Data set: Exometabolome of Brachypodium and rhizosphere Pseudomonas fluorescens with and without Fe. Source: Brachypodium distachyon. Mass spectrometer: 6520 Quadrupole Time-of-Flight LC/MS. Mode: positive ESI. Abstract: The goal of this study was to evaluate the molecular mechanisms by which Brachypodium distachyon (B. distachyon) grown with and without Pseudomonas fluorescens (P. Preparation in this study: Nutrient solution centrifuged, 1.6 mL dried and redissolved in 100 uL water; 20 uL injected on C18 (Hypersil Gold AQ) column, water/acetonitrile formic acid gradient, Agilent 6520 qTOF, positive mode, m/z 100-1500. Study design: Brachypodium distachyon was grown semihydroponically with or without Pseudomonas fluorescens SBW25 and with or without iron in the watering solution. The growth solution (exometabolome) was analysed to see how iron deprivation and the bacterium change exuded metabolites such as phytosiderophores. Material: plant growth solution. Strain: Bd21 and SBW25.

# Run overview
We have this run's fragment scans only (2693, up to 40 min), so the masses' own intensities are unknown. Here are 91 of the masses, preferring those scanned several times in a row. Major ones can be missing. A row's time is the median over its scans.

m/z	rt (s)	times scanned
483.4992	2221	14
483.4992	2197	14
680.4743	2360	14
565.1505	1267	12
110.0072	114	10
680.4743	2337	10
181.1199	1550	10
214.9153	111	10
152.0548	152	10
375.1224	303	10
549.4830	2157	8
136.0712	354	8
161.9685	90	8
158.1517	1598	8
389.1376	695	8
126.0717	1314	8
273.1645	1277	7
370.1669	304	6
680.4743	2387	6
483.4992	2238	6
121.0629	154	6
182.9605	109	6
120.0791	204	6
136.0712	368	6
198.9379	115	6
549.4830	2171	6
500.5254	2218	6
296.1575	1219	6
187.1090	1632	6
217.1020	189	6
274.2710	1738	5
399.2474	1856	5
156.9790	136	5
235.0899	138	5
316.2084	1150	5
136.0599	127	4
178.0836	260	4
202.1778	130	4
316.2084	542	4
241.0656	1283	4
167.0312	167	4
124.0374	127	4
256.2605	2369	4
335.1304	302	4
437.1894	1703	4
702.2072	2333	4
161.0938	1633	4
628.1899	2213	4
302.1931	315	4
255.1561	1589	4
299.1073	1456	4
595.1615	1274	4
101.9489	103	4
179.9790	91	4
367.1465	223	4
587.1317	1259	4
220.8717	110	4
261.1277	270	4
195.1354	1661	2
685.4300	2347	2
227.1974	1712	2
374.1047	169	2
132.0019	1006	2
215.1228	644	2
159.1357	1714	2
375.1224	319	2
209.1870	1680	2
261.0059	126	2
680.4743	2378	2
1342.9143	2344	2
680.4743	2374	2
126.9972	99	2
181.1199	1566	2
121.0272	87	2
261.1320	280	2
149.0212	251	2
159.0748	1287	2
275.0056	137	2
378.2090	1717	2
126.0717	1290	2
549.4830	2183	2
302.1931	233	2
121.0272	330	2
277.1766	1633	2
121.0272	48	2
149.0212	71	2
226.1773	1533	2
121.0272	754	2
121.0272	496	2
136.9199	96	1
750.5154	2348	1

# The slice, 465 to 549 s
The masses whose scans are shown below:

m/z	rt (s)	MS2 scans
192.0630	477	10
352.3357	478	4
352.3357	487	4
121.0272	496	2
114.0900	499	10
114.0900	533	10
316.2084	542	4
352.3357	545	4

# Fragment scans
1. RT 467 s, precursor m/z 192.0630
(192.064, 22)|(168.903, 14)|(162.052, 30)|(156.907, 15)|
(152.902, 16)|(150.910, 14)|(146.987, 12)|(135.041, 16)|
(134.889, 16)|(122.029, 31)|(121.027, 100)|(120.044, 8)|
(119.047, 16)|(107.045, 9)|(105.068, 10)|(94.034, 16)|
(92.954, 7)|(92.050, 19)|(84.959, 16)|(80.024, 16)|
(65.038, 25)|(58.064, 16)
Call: Tentative composition C10H10NO3+. This scan alone may not settle the call.

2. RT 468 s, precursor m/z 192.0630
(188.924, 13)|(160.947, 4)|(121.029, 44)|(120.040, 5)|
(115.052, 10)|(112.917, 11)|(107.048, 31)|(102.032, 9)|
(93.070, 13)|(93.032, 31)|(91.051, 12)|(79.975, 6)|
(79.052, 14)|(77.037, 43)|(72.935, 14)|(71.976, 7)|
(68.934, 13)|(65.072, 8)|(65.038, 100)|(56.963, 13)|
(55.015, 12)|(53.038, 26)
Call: Tentative composition C10H10NO3+. This scan alone may not settle the call.
Peaks:
107.048: C7H7O+ (C3H3NO2 lost)
102.032: C7H4N+ (C3H6O3 lost)
77.037: C6H5+ (C4H5NO3 lost)
65.038: C5H5+ (C5H5NO3 lost)
53.038: C4H5+ (C6H5NO3 lost)

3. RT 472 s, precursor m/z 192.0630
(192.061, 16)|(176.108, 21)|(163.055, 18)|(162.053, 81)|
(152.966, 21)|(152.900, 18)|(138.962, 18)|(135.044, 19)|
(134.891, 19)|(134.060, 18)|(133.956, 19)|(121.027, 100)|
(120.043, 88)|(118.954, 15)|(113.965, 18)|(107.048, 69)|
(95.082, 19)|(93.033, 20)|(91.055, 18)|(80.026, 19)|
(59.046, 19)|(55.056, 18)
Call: C10H10NO3+; most likely C10H9NO3 as [M+H]+. No structure assigned. This scan alone may not settle the call.
Peaks:
162.053: C9H8NO2+ (CH2O lost)
135.044: C8H7O2+ (C2H3NO lost)
134.060: C8H8NO+ (C2H2O2 lost)
121.027: C7H5O2+ (C3H5NO lost)
120.043: C7H6NO+ (C3H4O2 lost)
107.048: C7H7O+ (C3H3NO2 lost)
93.033: C6H5O+ (C4H5NO2 lost)

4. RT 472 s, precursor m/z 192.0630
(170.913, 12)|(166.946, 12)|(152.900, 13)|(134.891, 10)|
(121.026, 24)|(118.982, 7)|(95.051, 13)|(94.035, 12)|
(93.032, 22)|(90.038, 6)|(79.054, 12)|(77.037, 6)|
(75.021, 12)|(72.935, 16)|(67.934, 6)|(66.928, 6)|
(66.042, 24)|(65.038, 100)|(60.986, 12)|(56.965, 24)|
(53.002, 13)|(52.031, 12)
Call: Tentative composition C10H10NO3+. This scan alone may not settle the call. Much of the strong signal is not assigned to this ion.

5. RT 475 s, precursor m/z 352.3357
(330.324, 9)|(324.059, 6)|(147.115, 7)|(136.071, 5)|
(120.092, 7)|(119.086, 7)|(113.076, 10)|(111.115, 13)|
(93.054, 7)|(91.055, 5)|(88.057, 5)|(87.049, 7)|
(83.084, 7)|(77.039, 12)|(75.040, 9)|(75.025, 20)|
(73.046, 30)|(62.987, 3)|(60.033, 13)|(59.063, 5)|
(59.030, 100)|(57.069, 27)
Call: Low-mass fragments fit 147.115 C11H15+, 111.115 C8H15+, 93.054 C3H9O3+, 83.084 C6H11+, 57.069 C4H9+.

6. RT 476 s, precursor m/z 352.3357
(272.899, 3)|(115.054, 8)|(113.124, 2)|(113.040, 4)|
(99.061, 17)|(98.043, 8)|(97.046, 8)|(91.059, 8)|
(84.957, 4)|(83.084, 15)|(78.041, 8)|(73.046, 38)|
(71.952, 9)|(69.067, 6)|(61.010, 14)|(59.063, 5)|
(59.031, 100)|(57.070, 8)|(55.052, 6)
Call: Low-mass fragments fit 115.054 C9H7+, 57.070 C4H9+.

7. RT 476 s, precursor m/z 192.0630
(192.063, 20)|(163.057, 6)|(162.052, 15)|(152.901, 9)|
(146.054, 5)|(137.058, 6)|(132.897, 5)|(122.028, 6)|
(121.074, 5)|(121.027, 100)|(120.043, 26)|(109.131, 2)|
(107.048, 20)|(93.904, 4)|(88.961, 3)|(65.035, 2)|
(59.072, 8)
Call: Tentative composition C10H10NO3+.
Peaks:
192.063: C10H10NO3+ precursor
137.058: C8H9O2+ (C2HNO lost)
121.027: C7H5O2+ (C3H5NO lost)
120.043: C7H6NO+ (C3H4O2 lost)
107.048: C7H7O+ (C3H3NO2 lost)

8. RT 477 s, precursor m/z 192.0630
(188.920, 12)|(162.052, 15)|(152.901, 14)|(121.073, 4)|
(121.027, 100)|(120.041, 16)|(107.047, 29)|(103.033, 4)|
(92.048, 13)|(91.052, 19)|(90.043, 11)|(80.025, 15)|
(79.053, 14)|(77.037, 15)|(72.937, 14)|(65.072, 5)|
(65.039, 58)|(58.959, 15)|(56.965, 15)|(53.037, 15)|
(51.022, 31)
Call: C10H10NO3+; most likely C10H9NO3 as [M+H]+. No structure assigned. This scan alone may not settle the call.
Peaks:
121.027: C7H5O2+ (C3H5NO lost)
92.048: C6H6N+ (C4H4O3 lost)
80.025: C5H4O+•
79.053: C6H7+ (C4H3NO3 lost)
77.037: C6H5+ (C4H5NO3 lost)
65.039: C5H5+ (C5H5NO3 lost)
53.037: C4H5+ (C6H5NO3 lost)
51.022: C4H3+ (C6H7NO3 lost)

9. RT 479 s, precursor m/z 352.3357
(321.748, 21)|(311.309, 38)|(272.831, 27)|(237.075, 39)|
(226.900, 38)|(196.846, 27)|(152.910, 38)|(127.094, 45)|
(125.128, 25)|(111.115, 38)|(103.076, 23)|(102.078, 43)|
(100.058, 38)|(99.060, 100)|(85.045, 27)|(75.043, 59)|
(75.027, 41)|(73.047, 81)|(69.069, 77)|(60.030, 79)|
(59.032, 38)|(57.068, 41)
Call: Low-mass fragments fit 111.115 C8H15+, 75.043 C3H7O2+, 69.069 C5H9+.

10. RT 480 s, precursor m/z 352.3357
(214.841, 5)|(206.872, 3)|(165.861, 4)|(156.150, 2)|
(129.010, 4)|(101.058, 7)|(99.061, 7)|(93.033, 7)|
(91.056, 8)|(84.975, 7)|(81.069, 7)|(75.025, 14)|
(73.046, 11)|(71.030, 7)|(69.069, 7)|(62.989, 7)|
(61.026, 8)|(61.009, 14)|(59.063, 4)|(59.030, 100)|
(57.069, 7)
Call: Low-mass fragments fit 93.033 C6H5O+, 81.069 C6H9+, 69.069 C5H9+, 57.069 C4H9+.

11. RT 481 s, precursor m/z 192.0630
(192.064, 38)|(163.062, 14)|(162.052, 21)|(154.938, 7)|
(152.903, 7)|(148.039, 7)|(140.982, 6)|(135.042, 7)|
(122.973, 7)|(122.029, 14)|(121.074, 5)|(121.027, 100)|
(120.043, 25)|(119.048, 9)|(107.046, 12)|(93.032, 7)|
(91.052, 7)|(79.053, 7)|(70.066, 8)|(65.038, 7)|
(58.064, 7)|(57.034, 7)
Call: Tentative composition C10H10NO3+.
Peaks:
192.064: C10H10NO3+ precursor
163.062: C9H9NO2+•
148.039: C8H6NO2+ (C2H4O lost)
135.042: C8H7O2+ (C2H3NO lost)
121.027: C7H5O2+ (C3H5NO lost)
120.043: C7H6NO+ (C3H4O2 lost)
119.048: C8H7O+ (C2H3NO2 lost)
93.032: C6H5O+ (C4H5NO2 lost)
79.053: C6H7+ (C4H3NO3 lost)
65.038: C5H5+ (C5H5NO3 lost)
57.034: C3H5O+ (C7H5NO2 lost)

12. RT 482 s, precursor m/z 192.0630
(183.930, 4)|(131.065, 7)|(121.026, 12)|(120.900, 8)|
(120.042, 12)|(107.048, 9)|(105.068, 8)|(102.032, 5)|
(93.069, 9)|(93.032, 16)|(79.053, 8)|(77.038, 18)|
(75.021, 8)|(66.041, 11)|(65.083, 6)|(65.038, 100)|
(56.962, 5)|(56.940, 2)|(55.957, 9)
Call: Tentative composition C10H10NO3+. This scan alone may not settle the call.
Peaks:
107.048: C7H7O+ (C3H3NO2 lost)
93.069: C7H9+ (C3HNO3 lost)
93.032: C6H5O+ (C4H5NO2 lost)
79.053: C6H7+ (C4H3NO3 lost)
77.038: C6H5+ (C4H5NO3 lost)
65.038: C5H5+ (C5H5NO3 lost)

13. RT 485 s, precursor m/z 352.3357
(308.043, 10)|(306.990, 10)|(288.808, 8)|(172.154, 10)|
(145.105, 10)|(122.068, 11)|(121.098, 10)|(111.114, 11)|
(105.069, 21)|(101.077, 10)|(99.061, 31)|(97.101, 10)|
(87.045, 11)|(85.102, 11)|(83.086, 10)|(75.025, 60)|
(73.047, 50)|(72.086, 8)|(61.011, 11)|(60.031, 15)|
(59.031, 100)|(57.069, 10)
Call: Low-mass fragments fit 105.069 C8H9+, 97.101 C7H13+, 57.069 C4H9+.

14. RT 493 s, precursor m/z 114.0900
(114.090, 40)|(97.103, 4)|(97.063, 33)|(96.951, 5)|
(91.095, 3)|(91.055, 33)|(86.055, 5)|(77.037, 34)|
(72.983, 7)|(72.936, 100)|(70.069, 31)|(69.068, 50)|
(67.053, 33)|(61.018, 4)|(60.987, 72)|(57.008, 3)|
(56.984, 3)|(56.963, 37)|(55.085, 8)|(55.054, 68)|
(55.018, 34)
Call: Tentative composition C6H12NO+. Much of the strong signal is not assigned to this ion.

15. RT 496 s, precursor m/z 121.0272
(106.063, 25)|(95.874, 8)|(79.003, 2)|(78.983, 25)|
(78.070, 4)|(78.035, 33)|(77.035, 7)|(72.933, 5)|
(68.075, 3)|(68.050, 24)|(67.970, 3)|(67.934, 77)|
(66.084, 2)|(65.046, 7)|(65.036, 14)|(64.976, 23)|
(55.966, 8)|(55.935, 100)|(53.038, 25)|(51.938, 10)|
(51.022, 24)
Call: The ion is C7H5O2+. This scan alone may not settle the call. Much of the strong signal is not assigned to this ion.

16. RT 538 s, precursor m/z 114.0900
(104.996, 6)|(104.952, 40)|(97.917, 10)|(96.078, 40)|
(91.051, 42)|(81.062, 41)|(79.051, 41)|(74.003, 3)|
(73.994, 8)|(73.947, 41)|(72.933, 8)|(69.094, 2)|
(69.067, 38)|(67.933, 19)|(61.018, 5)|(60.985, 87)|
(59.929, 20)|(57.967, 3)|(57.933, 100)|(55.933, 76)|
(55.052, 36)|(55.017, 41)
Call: Tentative composition C6H12NO+. Much of the strong signal is not assigned to this ion.

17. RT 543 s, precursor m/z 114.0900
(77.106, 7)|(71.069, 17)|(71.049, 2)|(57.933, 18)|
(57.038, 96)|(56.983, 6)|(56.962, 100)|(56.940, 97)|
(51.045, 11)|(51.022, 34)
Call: The ion is C6H12NO+. This scan alone may not settle the call. Much of the strong signal is not assigned to this ion.

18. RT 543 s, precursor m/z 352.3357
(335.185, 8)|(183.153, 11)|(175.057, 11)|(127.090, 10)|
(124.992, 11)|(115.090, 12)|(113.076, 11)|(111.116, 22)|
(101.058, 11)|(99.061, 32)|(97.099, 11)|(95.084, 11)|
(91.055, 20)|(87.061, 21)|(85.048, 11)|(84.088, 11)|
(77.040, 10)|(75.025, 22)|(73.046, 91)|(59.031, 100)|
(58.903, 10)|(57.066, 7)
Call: Low-mass fragments fit 111.116 C8H15+, 95.084 C7H11+.

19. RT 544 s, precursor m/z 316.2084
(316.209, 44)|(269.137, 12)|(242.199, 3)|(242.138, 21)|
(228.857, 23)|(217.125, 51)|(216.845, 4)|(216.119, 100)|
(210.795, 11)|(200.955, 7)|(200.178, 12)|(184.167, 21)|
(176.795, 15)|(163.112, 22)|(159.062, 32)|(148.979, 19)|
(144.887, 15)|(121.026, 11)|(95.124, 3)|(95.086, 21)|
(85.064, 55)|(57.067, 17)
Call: Tentative composition C16H30NO5+. Much of the strong signal is not assigned to this ion.

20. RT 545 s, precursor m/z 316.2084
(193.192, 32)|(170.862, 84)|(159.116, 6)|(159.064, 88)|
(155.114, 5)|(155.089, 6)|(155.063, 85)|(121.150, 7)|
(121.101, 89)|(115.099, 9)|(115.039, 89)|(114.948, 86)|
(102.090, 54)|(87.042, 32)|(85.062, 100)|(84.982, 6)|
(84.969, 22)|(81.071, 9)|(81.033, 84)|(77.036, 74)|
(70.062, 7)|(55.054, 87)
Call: Tentative composition C16H30NO5+. This scan alone may not settle the call.

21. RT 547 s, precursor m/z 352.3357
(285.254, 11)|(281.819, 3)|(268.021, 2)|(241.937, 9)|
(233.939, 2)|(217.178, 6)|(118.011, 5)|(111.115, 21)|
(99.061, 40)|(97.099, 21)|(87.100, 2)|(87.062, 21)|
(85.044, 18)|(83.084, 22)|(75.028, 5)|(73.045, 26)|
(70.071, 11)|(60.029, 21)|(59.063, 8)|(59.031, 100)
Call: Low-mass fragments fit 111.115 C8H15+, 97.099 C7H13+, 83.084 C6H11+.

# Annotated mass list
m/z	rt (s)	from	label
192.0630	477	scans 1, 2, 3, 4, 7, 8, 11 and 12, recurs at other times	probably C10H9NO3 [M+H]+ (perhaps background, or a peak's tail)
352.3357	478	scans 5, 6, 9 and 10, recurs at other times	no label (perhaps background, or a peak's tail)
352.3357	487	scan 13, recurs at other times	no label (perhaps background, or a peak's tail)
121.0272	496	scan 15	probably C7H5O2+ (the spectrum may be mixed)
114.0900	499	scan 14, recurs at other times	tentatively C6H12NO+ (the spectrum may be mixed) (perhaps background, or a peak's tail)
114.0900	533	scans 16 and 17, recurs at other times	tentatively C6H12NO+ (the spectrum may be mixed) (perhaps background, or a peak's tail)
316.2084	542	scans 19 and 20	tentatively C16H30NO5+ (the spectrum may be mixed)
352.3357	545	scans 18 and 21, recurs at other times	no label (perhaps background, or a peak's tail)